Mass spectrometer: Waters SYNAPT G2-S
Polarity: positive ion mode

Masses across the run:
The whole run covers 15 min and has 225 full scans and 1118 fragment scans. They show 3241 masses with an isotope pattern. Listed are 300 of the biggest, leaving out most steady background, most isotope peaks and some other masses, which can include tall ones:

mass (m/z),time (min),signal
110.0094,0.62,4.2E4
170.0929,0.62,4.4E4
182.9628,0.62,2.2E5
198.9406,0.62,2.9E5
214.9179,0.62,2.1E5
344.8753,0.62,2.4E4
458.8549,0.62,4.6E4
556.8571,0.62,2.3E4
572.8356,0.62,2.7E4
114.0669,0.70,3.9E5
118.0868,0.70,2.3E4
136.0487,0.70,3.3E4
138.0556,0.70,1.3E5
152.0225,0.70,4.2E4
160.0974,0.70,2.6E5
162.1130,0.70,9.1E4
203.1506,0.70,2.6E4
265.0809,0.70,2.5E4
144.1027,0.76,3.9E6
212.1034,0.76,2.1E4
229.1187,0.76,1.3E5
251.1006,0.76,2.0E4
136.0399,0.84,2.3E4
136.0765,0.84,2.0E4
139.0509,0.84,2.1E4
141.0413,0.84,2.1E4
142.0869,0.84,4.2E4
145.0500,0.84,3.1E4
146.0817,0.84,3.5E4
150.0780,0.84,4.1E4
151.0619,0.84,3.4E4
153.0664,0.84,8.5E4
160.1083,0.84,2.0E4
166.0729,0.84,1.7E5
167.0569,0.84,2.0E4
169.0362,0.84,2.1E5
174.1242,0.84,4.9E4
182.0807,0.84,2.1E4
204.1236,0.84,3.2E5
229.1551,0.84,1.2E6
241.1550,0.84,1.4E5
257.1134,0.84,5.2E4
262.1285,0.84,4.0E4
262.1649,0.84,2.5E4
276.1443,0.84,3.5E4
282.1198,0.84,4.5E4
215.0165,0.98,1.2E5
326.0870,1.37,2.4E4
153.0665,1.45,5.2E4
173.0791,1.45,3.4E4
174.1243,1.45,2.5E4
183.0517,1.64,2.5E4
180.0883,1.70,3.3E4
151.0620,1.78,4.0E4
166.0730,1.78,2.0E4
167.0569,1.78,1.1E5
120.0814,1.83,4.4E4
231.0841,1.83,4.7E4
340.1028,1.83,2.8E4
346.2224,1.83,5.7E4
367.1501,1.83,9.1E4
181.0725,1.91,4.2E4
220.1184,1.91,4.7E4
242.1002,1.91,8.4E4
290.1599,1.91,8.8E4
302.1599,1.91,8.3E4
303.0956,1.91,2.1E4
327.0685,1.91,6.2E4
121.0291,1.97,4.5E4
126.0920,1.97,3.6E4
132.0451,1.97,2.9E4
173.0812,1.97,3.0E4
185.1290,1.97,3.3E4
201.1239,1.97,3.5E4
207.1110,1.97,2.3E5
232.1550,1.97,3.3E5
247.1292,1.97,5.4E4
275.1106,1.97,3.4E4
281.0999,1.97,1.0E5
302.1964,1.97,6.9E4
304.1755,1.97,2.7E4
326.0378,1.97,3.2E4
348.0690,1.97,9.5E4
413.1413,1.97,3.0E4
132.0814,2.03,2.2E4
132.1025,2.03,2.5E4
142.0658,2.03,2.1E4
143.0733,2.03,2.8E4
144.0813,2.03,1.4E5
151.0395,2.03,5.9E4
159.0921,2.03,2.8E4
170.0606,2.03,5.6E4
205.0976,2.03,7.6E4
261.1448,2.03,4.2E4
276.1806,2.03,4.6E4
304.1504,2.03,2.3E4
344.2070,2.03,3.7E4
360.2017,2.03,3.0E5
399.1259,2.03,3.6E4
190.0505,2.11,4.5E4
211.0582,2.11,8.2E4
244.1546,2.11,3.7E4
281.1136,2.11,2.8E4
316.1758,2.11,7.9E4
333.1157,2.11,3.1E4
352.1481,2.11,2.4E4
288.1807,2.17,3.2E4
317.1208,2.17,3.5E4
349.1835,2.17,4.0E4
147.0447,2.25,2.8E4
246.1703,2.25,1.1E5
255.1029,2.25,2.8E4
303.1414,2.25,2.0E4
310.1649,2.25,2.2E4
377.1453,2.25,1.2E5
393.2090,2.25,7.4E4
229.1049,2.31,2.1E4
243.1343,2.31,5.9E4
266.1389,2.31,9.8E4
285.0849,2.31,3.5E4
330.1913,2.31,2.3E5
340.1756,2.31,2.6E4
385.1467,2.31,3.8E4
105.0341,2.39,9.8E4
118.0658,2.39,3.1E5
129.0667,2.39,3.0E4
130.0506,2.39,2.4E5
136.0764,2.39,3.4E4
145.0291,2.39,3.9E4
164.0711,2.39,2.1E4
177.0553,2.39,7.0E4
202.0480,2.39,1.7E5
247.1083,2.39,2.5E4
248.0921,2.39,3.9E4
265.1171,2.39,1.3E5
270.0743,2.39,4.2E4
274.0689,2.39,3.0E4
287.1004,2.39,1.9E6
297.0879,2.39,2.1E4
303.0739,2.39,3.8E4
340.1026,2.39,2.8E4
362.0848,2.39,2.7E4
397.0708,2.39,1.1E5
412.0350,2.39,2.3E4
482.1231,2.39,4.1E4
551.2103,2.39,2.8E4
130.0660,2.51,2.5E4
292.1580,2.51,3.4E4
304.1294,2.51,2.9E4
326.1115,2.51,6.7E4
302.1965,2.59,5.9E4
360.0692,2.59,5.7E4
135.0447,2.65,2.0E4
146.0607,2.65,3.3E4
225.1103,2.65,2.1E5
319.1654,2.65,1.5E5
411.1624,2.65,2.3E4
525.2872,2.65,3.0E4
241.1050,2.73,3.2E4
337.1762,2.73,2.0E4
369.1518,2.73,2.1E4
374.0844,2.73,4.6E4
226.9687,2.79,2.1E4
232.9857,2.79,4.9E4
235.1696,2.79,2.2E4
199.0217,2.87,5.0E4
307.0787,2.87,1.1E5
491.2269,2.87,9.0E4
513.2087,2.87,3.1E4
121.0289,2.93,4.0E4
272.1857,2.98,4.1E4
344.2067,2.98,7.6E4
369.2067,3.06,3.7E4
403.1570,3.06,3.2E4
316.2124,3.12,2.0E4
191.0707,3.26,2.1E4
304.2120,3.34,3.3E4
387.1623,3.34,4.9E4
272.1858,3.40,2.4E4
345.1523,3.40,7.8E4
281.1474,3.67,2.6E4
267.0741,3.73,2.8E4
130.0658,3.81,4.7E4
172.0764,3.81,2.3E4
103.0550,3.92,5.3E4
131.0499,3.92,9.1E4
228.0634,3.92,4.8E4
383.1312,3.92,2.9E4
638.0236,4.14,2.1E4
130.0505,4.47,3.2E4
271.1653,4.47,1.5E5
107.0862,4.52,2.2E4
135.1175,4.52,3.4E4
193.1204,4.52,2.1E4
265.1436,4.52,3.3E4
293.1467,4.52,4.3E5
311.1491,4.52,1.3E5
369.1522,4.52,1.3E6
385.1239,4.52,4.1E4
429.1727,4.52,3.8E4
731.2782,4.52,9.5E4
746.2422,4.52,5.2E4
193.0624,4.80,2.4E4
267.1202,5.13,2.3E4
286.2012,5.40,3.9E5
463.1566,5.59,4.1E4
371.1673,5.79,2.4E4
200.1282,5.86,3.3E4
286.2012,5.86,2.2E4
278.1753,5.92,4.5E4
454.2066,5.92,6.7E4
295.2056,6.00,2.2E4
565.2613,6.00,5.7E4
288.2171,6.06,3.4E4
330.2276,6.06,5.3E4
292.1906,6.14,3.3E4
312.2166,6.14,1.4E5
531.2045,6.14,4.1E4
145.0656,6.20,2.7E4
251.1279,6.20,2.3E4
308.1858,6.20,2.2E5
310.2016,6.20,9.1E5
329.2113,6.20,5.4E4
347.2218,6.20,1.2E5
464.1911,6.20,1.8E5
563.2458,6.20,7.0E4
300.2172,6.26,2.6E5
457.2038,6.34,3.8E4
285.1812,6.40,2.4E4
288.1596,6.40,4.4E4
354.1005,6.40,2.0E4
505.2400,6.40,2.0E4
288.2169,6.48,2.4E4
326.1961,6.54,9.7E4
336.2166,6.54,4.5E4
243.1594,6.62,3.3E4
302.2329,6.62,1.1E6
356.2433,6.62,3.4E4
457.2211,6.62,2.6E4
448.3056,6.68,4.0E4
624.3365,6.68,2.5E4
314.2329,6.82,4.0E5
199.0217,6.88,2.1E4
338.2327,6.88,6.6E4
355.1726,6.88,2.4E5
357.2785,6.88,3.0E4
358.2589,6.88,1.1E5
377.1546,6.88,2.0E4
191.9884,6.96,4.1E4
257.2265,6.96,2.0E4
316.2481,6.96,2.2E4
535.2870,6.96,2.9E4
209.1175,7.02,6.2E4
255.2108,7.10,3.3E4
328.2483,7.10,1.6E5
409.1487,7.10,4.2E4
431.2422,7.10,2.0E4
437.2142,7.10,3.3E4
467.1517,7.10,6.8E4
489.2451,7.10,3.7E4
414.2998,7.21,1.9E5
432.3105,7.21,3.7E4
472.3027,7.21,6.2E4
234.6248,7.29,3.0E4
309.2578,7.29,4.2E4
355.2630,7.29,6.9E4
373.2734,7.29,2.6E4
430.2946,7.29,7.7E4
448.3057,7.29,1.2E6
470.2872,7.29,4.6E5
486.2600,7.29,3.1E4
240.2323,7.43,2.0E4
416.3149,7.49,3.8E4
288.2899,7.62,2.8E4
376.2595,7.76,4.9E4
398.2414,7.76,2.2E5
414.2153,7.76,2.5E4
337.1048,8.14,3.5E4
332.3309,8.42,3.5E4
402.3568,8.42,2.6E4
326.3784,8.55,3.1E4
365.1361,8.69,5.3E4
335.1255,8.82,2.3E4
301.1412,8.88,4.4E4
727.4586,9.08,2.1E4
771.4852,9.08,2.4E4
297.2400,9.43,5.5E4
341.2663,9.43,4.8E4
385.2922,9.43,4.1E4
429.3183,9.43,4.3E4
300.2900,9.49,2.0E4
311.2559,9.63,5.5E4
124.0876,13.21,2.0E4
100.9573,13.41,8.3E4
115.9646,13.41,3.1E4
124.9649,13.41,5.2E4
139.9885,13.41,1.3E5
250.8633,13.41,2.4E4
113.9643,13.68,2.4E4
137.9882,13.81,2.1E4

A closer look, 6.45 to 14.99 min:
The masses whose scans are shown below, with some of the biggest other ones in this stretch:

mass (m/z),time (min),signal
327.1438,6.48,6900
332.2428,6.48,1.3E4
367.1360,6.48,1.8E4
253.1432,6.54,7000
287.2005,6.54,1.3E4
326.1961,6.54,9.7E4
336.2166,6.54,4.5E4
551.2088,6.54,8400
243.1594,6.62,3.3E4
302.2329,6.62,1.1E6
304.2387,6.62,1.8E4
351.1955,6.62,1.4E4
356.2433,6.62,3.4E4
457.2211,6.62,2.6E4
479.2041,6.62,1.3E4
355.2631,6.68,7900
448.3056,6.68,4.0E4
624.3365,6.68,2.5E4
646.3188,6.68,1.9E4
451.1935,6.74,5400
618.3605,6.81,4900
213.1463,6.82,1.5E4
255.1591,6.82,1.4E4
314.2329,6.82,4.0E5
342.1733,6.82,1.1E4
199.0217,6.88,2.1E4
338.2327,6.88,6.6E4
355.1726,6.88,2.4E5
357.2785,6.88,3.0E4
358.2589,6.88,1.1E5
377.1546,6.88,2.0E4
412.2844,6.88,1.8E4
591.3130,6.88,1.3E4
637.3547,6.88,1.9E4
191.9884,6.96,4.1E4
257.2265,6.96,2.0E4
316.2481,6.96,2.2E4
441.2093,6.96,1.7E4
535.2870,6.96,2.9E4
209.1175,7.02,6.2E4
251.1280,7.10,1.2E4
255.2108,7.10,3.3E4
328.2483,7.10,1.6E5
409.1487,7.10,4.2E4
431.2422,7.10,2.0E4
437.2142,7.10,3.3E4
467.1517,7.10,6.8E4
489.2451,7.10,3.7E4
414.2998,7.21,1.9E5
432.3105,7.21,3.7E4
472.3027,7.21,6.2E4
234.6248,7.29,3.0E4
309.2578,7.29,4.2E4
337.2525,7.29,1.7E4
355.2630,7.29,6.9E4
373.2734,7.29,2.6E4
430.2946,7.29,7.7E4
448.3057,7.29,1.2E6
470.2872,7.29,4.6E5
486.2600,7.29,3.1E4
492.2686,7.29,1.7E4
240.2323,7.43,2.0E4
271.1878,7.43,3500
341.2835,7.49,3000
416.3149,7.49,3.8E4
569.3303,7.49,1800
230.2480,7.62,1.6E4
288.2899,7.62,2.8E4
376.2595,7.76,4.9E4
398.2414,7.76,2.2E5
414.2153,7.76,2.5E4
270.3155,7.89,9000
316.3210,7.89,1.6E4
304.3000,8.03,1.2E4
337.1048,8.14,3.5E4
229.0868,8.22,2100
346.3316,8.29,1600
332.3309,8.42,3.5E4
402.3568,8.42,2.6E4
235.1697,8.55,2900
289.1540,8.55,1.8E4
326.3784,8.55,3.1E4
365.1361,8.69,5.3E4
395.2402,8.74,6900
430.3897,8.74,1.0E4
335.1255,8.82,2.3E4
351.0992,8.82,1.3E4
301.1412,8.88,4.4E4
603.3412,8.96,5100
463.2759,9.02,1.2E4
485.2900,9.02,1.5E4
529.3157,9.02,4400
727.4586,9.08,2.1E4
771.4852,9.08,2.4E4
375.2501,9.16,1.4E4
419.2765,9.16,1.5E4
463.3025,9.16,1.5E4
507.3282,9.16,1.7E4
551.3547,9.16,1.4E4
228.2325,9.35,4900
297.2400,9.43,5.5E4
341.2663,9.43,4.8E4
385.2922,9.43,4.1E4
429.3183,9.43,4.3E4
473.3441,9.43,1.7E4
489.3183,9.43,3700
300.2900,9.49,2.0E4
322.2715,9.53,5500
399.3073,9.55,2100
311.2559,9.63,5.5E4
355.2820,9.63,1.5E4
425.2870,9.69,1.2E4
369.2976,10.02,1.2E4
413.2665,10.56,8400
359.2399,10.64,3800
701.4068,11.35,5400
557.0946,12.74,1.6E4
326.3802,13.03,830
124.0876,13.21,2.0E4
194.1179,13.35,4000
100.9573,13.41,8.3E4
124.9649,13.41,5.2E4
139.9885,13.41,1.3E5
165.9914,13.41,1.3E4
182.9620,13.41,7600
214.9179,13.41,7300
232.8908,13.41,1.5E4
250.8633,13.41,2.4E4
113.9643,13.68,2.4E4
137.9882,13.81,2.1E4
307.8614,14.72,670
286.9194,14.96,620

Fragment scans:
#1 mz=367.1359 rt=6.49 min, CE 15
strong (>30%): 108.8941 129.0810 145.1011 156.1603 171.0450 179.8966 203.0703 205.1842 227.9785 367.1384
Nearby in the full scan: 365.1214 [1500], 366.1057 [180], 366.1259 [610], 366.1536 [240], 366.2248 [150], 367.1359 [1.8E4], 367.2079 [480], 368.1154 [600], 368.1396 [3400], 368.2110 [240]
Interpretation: Small ions: 145.1011 C11H13+. No confident formula. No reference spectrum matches.

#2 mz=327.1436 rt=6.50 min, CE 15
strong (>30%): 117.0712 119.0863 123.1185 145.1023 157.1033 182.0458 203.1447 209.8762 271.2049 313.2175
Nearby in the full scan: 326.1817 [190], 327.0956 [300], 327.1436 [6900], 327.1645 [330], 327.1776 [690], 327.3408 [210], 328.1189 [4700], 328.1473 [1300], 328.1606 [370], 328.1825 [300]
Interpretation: Small ions: 145.1023 C11H13+, 119.0863 C9H11+, 117.0712 C9H9+. No confident formula. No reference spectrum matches.

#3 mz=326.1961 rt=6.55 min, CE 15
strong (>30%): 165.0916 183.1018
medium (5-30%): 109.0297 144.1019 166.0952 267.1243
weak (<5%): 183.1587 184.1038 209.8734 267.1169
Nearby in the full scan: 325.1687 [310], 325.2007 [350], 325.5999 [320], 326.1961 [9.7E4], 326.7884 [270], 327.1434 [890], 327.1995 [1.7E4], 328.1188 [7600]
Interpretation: Best ion formula, uncertain: C17H28NO5+.
Peaks:
- 109.0297 C6H5O2+
- 144.1019 C7H14NO2+
- 165.0916 C10H13O2+
- 183.1018 C10H15O3+
- 267.1243 C14H19O5+ (C3H9N lost)

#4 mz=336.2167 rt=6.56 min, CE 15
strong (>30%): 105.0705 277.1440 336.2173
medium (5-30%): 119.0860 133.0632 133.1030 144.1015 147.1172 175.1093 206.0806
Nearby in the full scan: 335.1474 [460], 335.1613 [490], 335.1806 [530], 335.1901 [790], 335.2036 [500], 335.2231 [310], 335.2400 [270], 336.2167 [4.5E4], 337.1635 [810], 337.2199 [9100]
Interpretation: Best ion formula, uncertain: C19H30NO4+.
Peaks:
- 105.0705 C8H9+
- 119.0860 C9H11+
- 144.1015 C7H14NO2+
- 147.1172 C11H15+
- 206.0806 C11H12NO3+
- 277.1440 C16H21O4+ (C3H9N lost)
- 336.2173 C19H30NO4+ precursor

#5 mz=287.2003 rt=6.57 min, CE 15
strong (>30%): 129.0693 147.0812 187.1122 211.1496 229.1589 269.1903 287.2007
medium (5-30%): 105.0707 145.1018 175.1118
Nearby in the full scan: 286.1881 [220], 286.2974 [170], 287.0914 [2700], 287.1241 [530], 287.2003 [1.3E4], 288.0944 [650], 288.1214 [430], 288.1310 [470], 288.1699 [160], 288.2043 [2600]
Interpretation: Ion formula C19H27O2+; adduct and structure open.
Peaks:
- 105.0707 C8H9+
- 129.0693 C10H9+
- 145.1018 C11H13+
- 147.0812 C10H11O+
- 175.1118 C12H15O+
- 187.1122 C13H15O+
- 211.1496 C16H19+ (C3H8O2 lost)
- 229.1589 C16H21O+ (C3H6O lost)
- 269.1903 C19H25O+ (H2O lost)
- 287.2007 C19H27O2+ precursor

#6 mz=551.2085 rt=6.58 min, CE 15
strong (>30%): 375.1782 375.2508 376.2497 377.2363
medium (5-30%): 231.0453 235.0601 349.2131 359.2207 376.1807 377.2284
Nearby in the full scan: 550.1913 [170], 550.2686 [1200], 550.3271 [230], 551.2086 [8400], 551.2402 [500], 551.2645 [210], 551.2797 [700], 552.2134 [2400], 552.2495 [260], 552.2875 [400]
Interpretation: Losses from the precursor: C6H8O6 to 375.1782. No confident formula. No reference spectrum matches.

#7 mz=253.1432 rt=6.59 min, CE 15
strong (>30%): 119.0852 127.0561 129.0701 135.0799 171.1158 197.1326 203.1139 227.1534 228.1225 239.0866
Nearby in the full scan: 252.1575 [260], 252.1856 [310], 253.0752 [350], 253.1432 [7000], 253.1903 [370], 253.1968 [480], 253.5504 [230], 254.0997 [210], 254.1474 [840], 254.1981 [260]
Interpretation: Best ion formula, uncertain: C14H21O4+. Much of the strong signal is not assigned to this ion.

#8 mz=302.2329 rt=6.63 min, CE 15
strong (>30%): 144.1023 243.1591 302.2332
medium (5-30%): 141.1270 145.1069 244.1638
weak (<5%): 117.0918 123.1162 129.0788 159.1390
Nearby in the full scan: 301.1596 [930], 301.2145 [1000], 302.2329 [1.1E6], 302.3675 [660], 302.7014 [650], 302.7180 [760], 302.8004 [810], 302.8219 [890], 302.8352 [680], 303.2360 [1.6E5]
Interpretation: Likely the lipid CAR 9:0 (C16H31NO4, [M+H]+).
Peaks:
- 117.0918 C6H13O2+
- 123.1162 C9H15+
- 141.1270 C9H17O+
- 144.1023 C7H14NO2+
- 159.1390 C9H19O2+
- 243.1591 C13H23O4+ (C3H9N lost)
- 302.2332 C16H32NO4+ precursor

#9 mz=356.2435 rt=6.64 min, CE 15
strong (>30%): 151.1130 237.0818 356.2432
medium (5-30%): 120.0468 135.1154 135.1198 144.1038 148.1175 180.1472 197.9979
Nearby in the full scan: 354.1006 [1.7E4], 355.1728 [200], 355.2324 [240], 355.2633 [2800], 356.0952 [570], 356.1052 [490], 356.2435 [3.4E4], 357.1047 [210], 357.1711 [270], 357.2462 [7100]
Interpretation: Best ion formula, uncertain: C19H34NO5+. This scan alone may not settle the call. Much of the strong signal is not assigned to this ion.

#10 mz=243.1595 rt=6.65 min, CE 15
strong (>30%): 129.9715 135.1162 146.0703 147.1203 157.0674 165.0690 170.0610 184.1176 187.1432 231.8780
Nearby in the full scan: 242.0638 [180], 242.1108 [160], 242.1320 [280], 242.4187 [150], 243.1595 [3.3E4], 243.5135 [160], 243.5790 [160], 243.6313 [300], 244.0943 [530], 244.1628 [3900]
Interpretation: Appears at about the same time as scan 8, which has this ion among its fragments, so it may be a piece formed before the scan. From this scan alone: Best ion formula, uncertain: C13H23O4+. Possibly formed in the source. Much of the strong signal is not assigned to this ion.

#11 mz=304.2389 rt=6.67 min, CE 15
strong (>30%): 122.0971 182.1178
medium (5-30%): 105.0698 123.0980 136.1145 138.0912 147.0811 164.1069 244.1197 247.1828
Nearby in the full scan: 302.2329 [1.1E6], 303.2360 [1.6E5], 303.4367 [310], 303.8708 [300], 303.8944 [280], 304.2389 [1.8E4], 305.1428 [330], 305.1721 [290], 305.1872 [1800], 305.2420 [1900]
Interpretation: Best ion formula, uncertain: C16H32NO4+. The selected precursor is its M+2 isotope peak.

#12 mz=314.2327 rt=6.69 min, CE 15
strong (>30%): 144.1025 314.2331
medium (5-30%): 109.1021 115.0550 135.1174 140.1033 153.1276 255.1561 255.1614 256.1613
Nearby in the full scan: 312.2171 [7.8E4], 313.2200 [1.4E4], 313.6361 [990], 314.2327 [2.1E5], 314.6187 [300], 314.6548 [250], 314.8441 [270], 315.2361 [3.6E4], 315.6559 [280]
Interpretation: Best ion formula, uncertain: C17H32NO4+. This scan alone may not settle the call.

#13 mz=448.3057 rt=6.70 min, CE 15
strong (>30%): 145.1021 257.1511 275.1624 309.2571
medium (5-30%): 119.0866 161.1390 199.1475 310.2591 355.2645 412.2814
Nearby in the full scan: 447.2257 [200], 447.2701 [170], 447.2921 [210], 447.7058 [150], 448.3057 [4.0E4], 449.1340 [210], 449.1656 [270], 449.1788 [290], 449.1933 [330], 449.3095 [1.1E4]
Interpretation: Best ion formula, uncertain: C26H42NO5+.
Peaks:
- 119.0866 C9H11+
- 145.1021 C11H13+
- 199.1475 C15H19+
- 275.1624 C17H23O3+
- 309.2571 C23H33+
- 355.2645 C24H35O2+ (C2H7NO3 lost)
- 412.2814 C26H38NO3+ (2 H2O lost)

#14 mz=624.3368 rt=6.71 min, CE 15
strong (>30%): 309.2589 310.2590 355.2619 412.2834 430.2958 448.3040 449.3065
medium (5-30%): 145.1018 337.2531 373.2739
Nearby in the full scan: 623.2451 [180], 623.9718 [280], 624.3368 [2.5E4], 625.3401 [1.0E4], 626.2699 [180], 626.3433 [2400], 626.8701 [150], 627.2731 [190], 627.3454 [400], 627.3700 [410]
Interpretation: C32H50NO11+; most likely C32H49NO11 as [M+H]+. No structure assigned. Class: Steroids and steroid derivatives.
Peaks:
- 145.1018 C11H13+
- 309.2589 C23H33+
- 337.2531 C24H33O+
- 355.2619 C24H35O2+
- 373.2739 C24H37O3+
- 412.2834 C26H38NO3+
- 430.2958 C26H40NO4+
- 448.3040 C26H42NO5+

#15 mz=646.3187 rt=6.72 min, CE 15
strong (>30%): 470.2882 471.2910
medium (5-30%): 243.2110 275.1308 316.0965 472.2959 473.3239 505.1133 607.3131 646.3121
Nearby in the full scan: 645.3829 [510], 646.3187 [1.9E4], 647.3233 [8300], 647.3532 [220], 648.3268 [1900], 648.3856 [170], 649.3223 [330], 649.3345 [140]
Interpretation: Elutes with scan 14, and the two masses fit one molecule, C32H49NO11, as [M+H]+ there and [M+Na]+ here. So this ion is probably C32H49NNaO11+.
Peaks:
- 243.2110 C18H27+
- 470.2882 C26H41NNaO5+

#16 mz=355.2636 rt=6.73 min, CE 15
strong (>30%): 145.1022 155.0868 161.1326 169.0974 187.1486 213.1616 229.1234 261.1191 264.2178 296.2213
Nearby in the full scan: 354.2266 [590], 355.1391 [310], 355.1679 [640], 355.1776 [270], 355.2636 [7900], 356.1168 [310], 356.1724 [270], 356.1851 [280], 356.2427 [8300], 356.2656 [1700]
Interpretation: Comes out with scan 14, whose fragments include this mass, so it may be a piece formed before the scan. Going by this scan only: Best ion formula, uncertain: C24H35O2+. Much of the strong signal is not assigned to this ion.

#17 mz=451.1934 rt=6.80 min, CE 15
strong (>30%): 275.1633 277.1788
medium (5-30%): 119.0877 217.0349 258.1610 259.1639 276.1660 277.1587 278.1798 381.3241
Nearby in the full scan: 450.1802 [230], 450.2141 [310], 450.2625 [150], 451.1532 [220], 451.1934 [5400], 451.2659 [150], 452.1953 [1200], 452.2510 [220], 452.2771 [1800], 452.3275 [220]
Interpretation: Best ion formula, uncertain: C21H32NaO9+.
Peaks:
- 217.0349 C8H9O7+

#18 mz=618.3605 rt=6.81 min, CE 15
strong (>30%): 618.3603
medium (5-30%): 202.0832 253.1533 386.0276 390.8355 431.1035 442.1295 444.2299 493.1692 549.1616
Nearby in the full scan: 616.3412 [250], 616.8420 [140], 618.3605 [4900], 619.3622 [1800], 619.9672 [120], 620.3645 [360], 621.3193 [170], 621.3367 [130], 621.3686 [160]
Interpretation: [M+Na]+ of C32H53NO9; a weak lead is CC(=O)NC1C(OC2CCC3(C)C(C2)CC(O)C2C3CCC3(C)C(C(C)CCC(=O)O)CCC23)OC(CO)C(O)C1O or something close to it. Class: Steroids and steroid derivatives. This scan alone may not settle the call.
Candidates for C32H53NO9 [M+Na]+, with the chance of each:
- 0.11 CC(=O)NC1C(OC2CCC3(C)C(C2)CC(O)C2C3CCC3(C)C(C(C)CCC(=O)O)CCC23)OC(CO)C(O)C1O
- 0.09 CC(=O)NC1C(OC2CC3C4CCC(C(C)CCC(=O)O)C4(C)CCC3C3(C)CCC(O)CC23)OC(CO)C(O)C1O
- 0.08 CC(=O)NC1C(OC2CCC3(C)C(CCC4C3CC(O)C3(C)C(C(C)CCC(=O)O)CCC43)C2)OC(CO)C(O)C1O
- 0.05 CC(=O)NC1C(OC2CC3CC(O)CCC3(C)C3CCC4(C)C(C(C)CCC(=O)O)CCC4C23)OC(CO)C(O)C1O
- 0.04 CC(=O)NC1C(OC2CCC3(C)C(C2)C(O)CC2C4CCC(C(C)CCC(=O)O)C4(C)CCC23)OC(CO)C(O)C1O
- 0.63 something else
Peaks:
- 202.0832 C10H13NNaO2+
- 618.3603 C32H53NNaO9+ precursor

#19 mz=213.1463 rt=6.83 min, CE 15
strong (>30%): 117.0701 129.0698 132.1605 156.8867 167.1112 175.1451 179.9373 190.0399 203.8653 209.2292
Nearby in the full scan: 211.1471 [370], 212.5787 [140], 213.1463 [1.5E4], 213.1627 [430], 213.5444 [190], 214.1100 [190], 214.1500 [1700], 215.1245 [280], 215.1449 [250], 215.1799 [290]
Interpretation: No confident formula. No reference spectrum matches.

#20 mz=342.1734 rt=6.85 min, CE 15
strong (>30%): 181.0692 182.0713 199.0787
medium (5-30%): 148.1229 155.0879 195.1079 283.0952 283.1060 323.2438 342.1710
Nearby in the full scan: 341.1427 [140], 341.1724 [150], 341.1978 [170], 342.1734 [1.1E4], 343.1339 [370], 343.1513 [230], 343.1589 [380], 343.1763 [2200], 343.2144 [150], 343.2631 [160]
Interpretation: Best ion formula, uncertain: C17H28NO4S+.
Peaks:
- 155.0879 C9H15S+
- 181.0692 C10H13OS+
- 199.0787 C10H15O2S+
- 342.1710 C17H28NO4S+ precursor

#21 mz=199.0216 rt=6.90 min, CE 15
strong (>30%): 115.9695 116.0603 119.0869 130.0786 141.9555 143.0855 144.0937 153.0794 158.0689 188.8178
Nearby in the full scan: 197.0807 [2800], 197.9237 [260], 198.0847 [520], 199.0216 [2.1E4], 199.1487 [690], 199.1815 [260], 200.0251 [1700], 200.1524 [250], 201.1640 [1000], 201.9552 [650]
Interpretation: No confident formula. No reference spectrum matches.

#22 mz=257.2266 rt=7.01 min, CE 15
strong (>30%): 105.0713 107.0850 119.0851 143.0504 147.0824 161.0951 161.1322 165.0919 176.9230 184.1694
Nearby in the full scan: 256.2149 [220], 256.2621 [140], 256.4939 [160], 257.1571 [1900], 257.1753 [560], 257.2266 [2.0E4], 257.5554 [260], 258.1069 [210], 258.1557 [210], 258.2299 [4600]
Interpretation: Best ion formula, uncertain: C19H29+. Much of the strong signal is not assigned to this ion.

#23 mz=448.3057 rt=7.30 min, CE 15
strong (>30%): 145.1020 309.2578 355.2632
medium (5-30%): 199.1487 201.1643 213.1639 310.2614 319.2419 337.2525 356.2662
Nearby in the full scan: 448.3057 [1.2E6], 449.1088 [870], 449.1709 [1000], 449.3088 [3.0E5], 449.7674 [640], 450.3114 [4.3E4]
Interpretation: Ion formula C26H42NO5+; adduct and structure open. Class: Steroids and steroid derivatives.
Peaks:
- 145.1020 C11H13+
- 199.1487 C15H19+
- 201.1643 C15H21+
- 213.1639 C16H21+
- 309.2578 C23H33+
- 319.2419 C24H31+
- 337.2525 C24H33O+
- 355.2632 C24H35O2+ (C2H7NO3 lost)

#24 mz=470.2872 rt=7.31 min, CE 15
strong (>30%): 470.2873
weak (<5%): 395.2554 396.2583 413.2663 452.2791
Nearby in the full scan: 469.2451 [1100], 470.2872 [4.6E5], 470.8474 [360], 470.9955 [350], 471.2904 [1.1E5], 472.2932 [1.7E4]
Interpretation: Elutes with scan 23, and the two masses fit one molecule, C26H41NO5, as [M+H]+ there and [M+Na]+ here. That would make the ion C26H41NNaO5+.
Candidates for C26H41NO5 [M+Na]+, with the chance of each:
- 0.13 CC(CCC(=O)NCC(=O)O)C1CCC2C3CCC4CC(=O)CCC4(C)C3CC(O)C12C (in silico)
- 0.03 7-oxo-glycolithocholate, CC(CCC(=O)NCC(=O)O)C1CCC2C3C(=O)CC4CC(O)CCC4(C)C3CCC12C
- 0.84 something else
Peaks:
- 395.2554 C24H36NaO3+ (C2H5NO2 lost)
- 452.2791 C26H39NNaO4+ (H2O lost)
- 470.2873 C26H41NNaO5+ precursor

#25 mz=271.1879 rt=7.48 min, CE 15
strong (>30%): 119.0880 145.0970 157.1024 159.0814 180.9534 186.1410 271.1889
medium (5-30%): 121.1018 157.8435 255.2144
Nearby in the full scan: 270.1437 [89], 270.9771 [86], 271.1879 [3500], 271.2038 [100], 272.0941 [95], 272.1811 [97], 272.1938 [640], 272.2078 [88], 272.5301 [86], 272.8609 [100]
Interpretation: No confident formula. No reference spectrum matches.

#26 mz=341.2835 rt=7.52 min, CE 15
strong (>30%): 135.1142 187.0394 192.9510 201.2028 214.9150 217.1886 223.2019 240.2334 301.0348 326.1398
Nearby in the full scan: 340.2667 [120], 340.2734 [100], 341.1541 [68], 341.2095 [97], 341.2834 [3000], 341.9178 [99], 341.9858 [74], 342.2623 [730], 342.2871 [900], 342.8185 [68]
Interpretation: Ion formula C24H37O+; adduct and structure open. Possibly formed in the source. Much of the strong signal is not assigned to this ion.

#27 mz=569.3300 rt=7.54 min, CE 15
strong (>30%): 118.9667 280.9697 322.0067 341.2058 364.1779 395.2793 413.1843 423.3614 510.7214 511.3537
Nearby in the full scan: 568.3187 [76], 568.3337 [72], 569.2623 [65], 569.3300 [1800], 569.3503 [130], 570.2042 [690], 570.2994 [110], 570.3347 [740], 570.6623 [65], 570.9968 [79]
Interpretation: Ion formula C30H49O10+; adduct and structure open. This scan alone may not settle the call. Much of the strong signal is not assigned to this ion.

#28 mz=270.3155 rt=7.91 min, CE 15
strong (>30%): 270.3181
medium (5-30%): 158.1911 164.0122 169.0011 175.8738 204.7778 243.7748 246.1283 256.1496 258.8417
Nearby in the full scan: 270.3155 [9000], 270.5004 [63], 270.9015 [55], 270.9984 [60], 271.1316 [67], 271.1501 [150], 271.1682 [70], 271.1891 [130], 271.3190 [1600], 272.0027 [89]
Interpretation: Best ion formula, uncertain: C18H40N+.

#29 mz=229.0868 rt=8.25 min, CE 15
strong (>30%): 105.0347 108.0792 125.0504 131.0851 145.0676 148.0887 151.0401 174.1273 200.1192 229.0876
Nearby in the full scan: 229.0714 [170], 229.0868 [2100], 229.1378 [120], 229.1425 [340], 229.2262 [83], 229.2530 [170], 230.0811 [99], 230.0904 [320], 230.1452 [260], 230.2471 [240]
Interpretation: Ion formula C14H13O3+; adduct and structure open. This scan alone may not settle the call. Much of the strong signal is not assigned to this ion.

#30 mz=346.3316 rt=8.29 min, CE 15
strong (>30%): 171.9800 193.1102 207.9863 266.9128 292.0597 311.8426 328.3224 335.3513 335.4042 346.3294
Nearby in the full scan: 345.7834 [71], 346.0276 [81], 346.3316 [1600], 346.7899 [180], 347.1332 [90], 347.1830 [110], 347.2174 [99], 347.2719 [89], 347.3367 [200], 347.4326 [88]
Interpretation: Best ion formula, uncertain: C20H44NO3+. Much of the strong signal is not assigned to this ion.

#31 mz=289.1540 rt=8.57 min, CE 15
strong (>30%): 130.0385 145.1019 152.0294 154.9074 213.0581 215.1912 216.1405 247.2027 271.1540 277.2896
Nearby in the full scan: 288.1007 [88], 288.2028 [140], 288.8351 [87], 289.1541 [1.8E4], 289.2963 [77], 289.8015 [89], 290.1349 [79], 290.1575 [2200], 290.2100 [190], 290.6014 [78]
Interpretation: Small ions: 145.1019 C11H13+. No confident formula. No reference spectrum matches.

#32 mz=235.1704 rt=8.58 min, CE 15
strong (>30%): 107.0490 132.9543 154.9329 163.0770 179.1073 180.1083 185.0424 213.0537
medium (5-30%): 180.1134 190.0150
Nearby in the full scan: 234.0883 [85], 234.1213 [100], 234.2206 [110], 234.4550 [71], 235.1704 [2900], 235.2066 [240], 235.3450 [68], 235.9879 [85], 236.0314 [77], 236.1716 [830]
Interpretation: Best ion formula, uncertain: C15H23O2+. This scan alone may not settle the call. Much of the strong signal is not assigned to this ion.

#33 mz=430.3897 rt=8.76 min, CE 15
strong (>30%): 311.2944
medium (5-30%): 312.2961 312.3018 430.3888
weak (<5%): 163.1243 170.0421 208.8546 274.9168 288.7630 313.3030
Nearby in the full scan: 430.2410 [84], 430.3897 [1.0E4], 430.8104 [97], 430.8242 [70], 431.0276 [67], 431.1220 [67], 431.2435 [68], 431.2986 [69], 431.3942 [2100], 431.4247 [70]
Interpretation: [M]+ of C25H52NO4; a weak lead is bis(2-hydroxyethyl)-methyl-(2-octadecanoyloxyethyl)azanium, CCCCCCCCCCCCCCCCCC(=O)OCC[N+](C)(CCO)CCO or something close to it. This scan alone may not settle the call.
Peaks:
- 311.2944 C20H39O2+
- 430.3888 C25H52NO4+ precursor

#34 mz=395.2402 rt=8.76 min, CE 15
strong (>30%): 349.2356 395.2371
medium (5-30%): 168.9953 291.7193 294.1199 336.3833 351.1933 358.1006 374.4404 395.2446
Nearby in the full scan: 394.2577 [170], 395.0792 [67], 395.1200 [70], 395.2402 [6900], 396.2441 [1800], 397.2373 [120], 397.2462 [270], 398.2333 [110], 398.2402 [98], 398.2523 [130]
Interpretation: Losses from the precursor: CH2O2 to 349.2356. Tentative formulas, best first: C17H35N2O8+ 0.10. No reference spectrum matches.

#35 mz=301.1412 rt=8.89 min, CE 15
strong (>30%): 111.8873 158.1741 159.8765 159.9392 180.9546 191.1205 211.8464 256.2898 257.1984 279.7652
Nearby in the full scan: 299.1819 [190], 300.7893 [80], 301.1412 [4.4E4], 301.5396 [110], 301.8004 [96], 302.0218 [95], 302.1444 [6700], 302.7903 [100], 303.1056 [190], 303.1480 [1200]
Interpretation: No confident formula. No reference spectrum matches.

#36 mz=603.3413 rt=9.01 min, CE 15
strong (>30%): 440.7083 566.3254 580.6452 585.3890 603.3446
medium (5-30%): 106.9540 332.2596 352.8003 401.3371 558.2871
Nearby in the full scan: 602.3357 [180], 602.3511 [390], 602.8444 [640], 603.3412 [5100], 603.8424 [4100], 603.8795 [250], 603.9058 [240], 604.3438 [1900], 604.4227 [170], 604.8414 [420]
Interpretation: Losses from the precursor: C2H7N to 558.2871. No confident formula. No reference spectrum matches. The spectrum may be mixed.

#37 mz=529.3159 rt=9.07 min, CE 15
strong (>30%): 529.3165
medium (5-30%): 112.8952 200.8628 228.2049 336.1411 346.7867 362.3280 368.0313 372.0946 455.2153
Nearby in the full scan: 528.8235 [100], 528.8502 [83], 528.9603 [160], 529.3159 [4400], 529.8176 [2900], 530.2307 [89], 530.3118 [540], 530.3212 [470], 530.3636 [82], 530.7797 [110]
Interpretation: Best ion formula, uncertain: C29H46NaO7+. Another ion of the same compound would help confirm this.

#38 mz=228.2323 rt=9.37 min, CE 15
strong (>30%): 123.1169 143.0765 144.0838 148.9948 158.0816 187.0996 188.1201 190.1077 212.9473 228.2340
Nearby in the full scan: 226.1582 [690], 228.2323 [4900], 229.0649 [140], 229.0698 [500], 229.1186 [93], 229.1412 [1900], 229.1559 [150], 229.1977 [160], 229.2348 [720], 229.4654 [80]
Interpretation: No confident formula. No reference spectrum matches.

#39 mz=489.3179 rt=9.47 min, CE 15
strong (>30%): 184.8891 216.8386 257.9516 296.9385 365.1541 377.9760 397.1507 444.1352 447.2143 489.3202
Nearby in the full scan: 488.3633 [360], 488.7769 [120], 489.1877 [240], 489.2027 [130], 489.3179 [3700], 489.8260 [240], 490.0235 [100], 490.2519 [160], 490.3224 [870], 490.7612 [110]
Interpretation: Best ion formula, uncertain: C23H48NNaO6P+. The selected precursor is its M+1 isotope peak.

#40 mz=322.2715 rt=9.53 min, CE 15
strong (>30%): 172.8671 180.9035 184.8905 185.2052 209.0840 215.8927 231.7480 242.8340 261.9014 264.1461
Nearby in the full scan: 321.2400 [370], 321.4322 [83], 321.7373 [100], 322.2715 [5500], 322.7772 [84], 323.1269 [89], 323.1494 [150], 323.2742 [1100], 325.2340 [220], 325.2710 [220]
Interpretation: Best ion formula, uncertain: C18H37NNaO2+. Another ion of the same compound would help confirm this. Much of the strong signal is not assigned to this ion.

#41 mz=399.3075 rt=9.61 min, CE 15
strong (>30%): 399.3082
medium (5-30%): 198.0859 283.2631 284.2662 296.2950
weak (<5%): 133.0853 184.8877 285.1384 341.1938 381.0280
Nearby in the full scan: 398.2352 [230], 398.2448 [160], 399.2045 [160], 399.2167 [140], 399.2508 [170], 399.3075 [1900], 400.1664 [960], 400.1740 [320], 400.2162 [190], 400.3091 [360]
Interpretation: No confident formula. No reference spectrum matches. The spectrum may be mixed.

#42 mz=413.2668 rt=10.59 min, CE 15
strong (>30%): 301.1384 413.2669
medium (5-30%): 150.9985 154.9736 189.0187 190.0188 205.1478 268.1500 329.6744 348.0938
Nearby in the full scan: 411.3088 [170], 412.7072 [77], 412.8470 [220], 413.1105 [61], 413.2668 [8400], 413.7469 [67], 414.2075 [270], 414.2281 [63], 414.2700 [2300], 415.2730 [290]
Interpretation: Ion formula C24H38NaO4+; adduct and structure open.

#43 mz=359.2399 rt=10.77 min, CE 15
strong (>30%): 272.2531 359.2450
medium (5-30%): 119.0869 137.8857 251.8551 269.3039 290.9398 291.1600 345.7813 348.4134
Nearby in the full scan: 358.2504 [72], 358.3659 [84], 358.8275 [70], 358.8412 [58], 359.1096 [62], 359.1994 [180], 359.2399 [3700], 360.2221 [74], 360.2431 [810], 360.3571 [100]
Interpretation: Small ions: 119.0869 C9H11+. No confident formula. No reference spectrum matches.

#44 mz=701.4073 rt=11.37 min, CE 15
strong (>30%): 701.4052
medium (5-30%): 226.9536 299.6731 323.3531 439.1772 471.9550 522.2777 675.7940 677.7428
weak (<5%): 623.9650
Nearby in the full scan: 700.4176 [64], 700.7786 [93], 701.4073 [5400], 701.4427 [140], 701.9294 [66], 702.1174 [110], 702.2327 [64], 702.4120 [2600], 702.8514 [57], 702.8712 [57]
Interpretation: Best ion formula, uncertain: C42H63KO4P+. Another ion of the same compound would help confirm this.

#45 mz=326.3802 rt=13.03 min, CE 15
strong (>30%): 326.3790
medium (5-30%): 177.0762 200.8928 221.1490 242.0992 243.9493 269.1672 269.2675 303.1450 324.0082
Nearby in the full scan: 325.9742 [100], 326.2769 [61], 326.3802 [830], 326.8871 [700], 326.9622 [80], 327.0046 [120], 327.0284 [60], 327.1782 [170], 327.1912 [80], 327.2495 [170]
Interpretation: Best ion formula, uncertain: C22H48N+. This scan alone may not settle the call. The spectrum may be mixed.

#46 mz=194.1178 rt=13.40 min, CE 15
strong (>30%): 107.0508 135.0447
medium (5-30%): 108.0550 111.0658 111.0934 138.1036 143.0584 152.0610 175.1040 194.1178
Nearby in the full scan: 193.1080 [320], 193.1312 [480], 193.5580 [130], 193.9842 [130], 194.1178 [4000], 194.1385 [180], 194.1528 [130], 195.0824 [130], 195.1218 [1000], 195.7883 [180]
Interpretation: Best ion formula, uncertain: C11H16NO2+. Much of the strong signal is not assigned to this ion. The spectrum may be mixed.

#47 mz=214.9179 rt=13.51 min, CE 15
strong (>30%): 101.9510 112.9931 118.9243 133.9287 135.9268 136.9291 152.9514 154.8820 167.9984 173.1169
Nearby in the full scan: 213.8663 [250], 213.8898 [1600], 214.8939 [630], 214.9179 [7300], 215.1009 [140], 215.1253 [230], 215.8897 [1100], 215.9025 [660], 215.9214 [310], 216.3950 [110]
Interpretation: Reads as inorganic or metal-containing ion. This scan alone may not settle the call.

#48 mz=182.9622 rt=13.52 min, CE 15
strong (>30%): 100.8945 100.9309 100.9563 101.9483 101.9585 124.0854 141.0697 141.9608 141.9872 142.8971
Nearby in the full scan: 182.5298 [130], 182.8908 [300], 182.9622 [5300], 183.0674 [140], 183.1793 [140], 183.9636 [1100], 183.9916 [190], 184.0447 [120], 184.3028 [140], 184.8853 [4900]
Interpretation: Reads as inorganic or metal-containing ion. This scan alone may not settle the call.

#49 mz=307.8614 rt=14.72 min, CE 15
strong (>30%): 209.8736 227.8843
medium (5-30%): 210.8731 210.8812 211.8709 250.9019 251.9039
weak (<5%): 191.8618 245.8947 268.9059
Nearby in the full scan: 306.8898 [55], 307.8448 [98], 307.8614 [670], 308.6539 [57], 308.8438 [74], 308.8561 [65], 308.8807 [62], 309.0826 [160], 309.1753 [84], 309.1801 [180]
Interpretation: Reads as inorganic or metal-containing ion. This scan alone may not settle the call.

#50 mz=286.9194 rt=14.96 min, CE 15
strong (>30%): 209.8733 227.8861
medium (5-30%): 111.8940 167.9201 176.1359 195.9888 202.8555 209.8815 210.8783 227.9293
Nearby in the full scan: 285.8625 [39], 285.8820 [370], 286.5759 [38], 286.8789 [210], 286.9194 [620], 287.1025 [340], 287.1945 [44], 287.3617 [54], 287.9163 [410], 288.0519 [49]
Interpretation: No confident formula. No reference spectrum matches. The spectrum may be mixed.

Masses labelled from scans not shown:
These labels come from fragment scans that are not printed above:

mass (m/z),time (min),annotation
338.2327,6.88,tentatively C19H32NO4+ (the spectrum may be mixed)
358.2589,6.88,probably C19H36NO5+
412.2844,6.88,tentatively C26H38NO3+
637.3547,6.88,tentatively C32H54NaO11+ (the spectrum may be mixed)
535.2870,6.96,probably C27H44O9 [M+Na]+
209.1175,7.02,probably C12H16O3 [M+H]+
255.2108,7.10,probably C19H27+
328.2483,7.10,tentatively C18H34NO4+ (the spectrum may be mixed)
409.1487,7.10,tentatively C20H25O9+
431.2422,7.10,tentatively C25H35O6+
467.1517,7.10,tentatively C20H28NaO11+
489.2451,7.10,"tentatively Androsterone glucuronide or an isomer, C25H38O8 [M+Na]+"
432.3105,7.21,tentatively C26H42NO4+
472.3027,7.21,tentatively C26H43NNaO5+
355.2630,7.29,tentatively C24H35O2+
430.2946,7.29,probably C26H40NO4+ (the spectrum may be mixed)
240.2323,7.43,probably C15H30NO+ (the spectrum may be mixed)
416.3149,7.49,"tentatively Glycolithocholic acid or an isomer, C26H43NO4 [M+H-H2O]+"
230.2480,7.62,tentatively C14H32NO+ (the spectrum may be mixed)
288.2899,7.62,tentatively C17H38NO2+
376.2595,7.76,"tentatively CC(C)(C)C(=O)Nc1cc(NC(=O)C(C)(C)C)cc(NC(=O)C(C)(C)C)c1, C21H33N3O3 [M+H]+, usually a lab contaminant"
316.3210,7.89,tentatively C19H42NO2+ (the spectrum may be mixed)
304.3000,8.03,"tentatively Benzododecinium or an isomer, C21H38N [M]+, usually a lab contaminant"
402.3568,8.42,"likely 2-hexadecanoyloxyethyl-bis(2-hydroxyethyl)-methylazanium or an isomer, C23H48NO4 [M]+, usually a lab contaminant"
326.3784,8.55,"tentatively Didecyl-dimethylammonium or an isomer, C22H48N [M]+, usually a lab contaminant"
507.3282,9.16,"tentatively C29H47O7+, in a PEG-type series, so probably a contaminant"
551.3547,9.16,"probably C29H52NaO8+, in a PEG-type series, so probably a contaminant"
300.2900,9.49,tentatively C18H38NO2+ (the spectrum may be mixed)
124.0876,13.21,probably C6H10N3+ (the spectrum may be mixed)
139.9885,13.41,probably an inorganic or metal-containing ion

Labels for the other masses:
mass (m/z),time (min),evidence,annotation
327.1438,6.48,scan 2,unlabelled
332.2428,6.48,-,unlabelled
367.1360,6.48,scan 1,unlabelled
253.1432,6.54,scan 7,tentatively C14H21O4+ (the spectrum may be mixed)
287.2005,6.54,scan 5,C19H27O2+
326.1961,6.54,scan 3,tentatively C17H28NO5+
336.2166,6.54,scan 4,tentatively C19H30NO4+
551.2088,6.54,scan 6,unlabelled
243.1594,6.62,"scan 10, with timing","C13H23O4+, probably an in-source fragment of the molecule that gives 302.2329 (likely CAR 9:0)"
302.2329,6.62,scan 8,"likely CAR 9:0, C16H31NO4 [M+H]+"
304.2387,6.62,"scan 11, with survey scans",probably an isotope peak of 302.2329
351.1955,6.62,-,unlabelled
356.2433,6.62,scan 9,tentatively C19H34NO5+ (the spectrum may be mixed)
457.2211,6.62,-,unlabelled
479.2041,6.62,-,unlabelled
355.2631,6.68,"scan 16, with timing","C24H35O2+, probably an in-source fragment of the molecule that gives 624.3365 (C32H49NO11)"
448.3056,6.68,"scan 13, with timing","C26H42NO5+, probably an in-source fragment of the molecule that gives 624.3365 (C32H49NO11)"
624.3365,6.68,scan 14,probably C32H49NO11 [M+H]+
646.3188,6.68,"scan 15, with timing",probably [M+Na]+ of the molecule that gives 624.3365 (C32H49NO11)
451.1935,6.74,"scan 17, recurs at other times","tentatively C21H32NaO9+ (perhaps background, or a peak's tail)"
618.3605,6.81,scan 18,"tentatively CC(=O)NC1C(OC2CCC3(C)C(C2)CC(O)C2C3CCC3(C)C(C(C)CCC(=O)O)CCC23)OC(CO)C(O)C1O or an isomer, C32H53NO9 [M+Na]+"
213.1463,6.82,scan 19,unlabelled
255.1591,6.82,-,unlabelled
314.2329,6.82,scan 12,tentatively C17H32NO4+
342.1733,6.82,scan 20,tentatively C17H28NO4S+
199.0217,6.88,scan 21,unlabelled
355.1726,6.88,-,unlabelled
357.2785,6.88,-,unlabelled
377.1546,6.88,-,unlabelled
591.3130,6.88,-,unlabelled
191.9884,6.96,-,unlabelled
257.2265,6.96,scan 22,tentatively C19H29+ (the spectrum may be mixed)
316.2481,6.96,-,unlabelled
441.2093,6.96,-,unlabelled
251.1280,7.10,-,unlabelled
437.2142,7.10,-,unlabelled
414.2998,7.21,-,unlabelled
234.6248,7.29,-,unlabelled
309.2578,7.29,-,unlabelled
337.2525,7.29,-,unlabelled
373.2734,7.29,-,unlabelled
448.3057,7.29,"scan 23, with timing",probably [M+H]+ of the molecule that gives 470.2872 (C26H41NO5)
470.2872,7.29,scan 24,probably C26H41NO5 [M+Na]+
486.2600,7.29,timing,probably [M+K]+ of the molecule that gives 470.2872 (C26H41NO5)
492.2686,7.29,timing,probably [M+2Na-H]+ of the molecule that gives 470.2872 (C26H41NO5)
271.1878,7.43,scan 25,unlabelled
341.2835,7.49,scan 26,probably C24H37O+ (the spectrum may be mixed)
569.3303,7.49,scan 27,probably C30H49O10+ (the spectrum may be mixed)
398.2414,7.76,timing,"probably [M+Na]+ of the molecule that gives 376.2595 (C21H33N3O3), usually a lab contaminant"
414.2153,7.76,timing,"probably [M+K]+ of the molecule that gives 376.2595 (C21H33N3O3), usually a lab contaminant"
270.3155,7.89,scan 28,tentatively C18H40N+
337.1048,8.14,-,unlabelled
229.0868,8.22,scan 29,probably C14H13O3+ (the spectrum may be mixed)
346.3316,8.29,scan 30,tentatively C20H44NO3+ (the spectrum may be mixed)
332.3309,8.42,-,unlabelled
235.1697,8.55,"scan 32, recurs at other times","tentatively C15H23O2+ (the spectrum may be mixed) (perhaps background, or a peak's tail)"
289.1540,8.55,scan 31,unlabelled
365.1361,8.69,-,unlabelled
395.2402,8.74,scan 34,unlabelled
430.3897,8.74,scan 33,"tentatively bis(2-hydroxyethyl)-methyl-(2-octadecanoyloxyethyl)azanium or an isomer, C25H52NO4 [M]+, usually a lab contaminant"
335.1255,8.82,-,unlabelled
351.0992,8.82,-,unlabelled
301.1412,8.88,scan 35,unlabelled
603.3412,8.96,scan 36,unlabelled
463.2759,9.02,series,"probably an ethoxylated polymer, one of a series 44.026 Da apart in neutral mass"
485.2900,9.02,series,"probably an ethoxylated polymer, one of a series 44.026 Da apart in neutral mass"
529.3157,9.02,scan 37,"tentatively C29H46NaO7+, in a PEG-type series, so probably a contaminant"
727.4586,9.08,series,"probably an ethoxylated polymer, one of a series 44.026 Da apart in neutral mass"
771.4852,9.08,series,"probably an ethoxylated polymer, one of a series 44.026 Da apart in neutral mass"
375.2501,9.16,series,"probably an ethoxylated polymer, one of a series 44.026 Da apart in neutral mass"
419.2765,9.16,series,"probably an ethoxylated polymer, one of a series 44.026 Da apart in neutral mass"
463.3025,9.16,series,"probably an ethoxylated polymer, one of a series 44.026 Da apart in neutral mass"
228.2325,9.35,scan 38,unlabelled
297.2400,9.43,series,"probably an ethoxylated polymer, one of a series 44.026 Da apart in neutral mass"
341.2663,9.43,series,"probably an ethoxylated polymer, one of a series 44.026 Da apart in neutral mass"
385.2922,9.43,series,"probably an ethoxylated polymer, one of a series 44.026 Da apart in neutral mass"
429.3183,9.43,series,"probably an ethoxylated polymer, one of a series 44.026 Da apart in neutral mass"
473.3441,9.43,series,"probably an ethoxylated polymer, one of a series 44.026 Da apart in neutral mass"
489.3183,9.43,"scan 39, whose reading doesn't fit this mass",unlabelled
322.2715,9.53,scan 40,tentatively C18H37NNaO2+ (the spectrum may be mixed)
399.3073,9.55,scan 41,unlabelled
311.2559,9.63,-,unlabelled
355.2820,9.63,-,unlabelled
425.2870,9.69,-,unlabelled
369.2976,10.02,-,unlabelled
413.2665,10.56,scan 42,probably C24H38NaO4+
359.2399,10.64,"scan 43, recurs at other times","unlabelled (perhaps background, or a peak's tail)"
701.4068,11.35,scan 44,tentatively C42H63KO4P+
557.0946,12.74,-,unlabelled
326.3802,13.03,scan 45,tentatively C22H48N+ (the spectrum may be mixed)
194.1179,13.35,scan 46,tentatively C11H16NO2+ (the spectrum may be mixed)
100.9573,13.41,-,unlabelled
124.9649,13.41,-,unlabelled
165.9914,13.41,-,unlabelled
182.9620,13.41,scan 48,probably an inorganic or metal-containing ion
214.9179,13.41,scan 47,probably an inorganic or metal-containing ion
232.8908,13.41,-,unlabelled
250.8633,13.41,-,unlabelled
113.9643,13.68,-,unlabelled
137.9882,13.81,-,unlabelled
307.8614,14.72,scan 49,probably an inorganic or metal-containing ion
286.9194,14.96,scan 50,unlabelled

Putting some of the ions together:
- At 6.62 min, 2 masses probably come from one molecule, likely CAR 9:0 (C16H31NO4): 302.2329 [M+H]+ and 243.1594 fragment.
- At 6.68 min, 4 masses probably come from one molecule, C32H49NO11: 624.3365 [M+H]+, 646.3188 [M+Na]+, 355.2631 fragment and 448.3056 fragment.
- At 7.29 min, 4 masses probably come from one molecule, C26H41NO5: 470.2872 [M+Na]+, 448.3057 [M+H]+, 486.2600 [M+K]+ and 492.2686 [M+2Na-H]+.
- At 7.76 min, 3 masses probably come from one molecule, tentatively CC(C)(C)C(=O)Nc1cc(NC(=O)C(C)(C)C)cc(NC(=O)C(C)(C)C)c1 (C21H33N3O3), usually a lab contaminant: 376.2595 [M+H]+, 398.2414 [M+Na]+ and 414.2153 [M+K]+.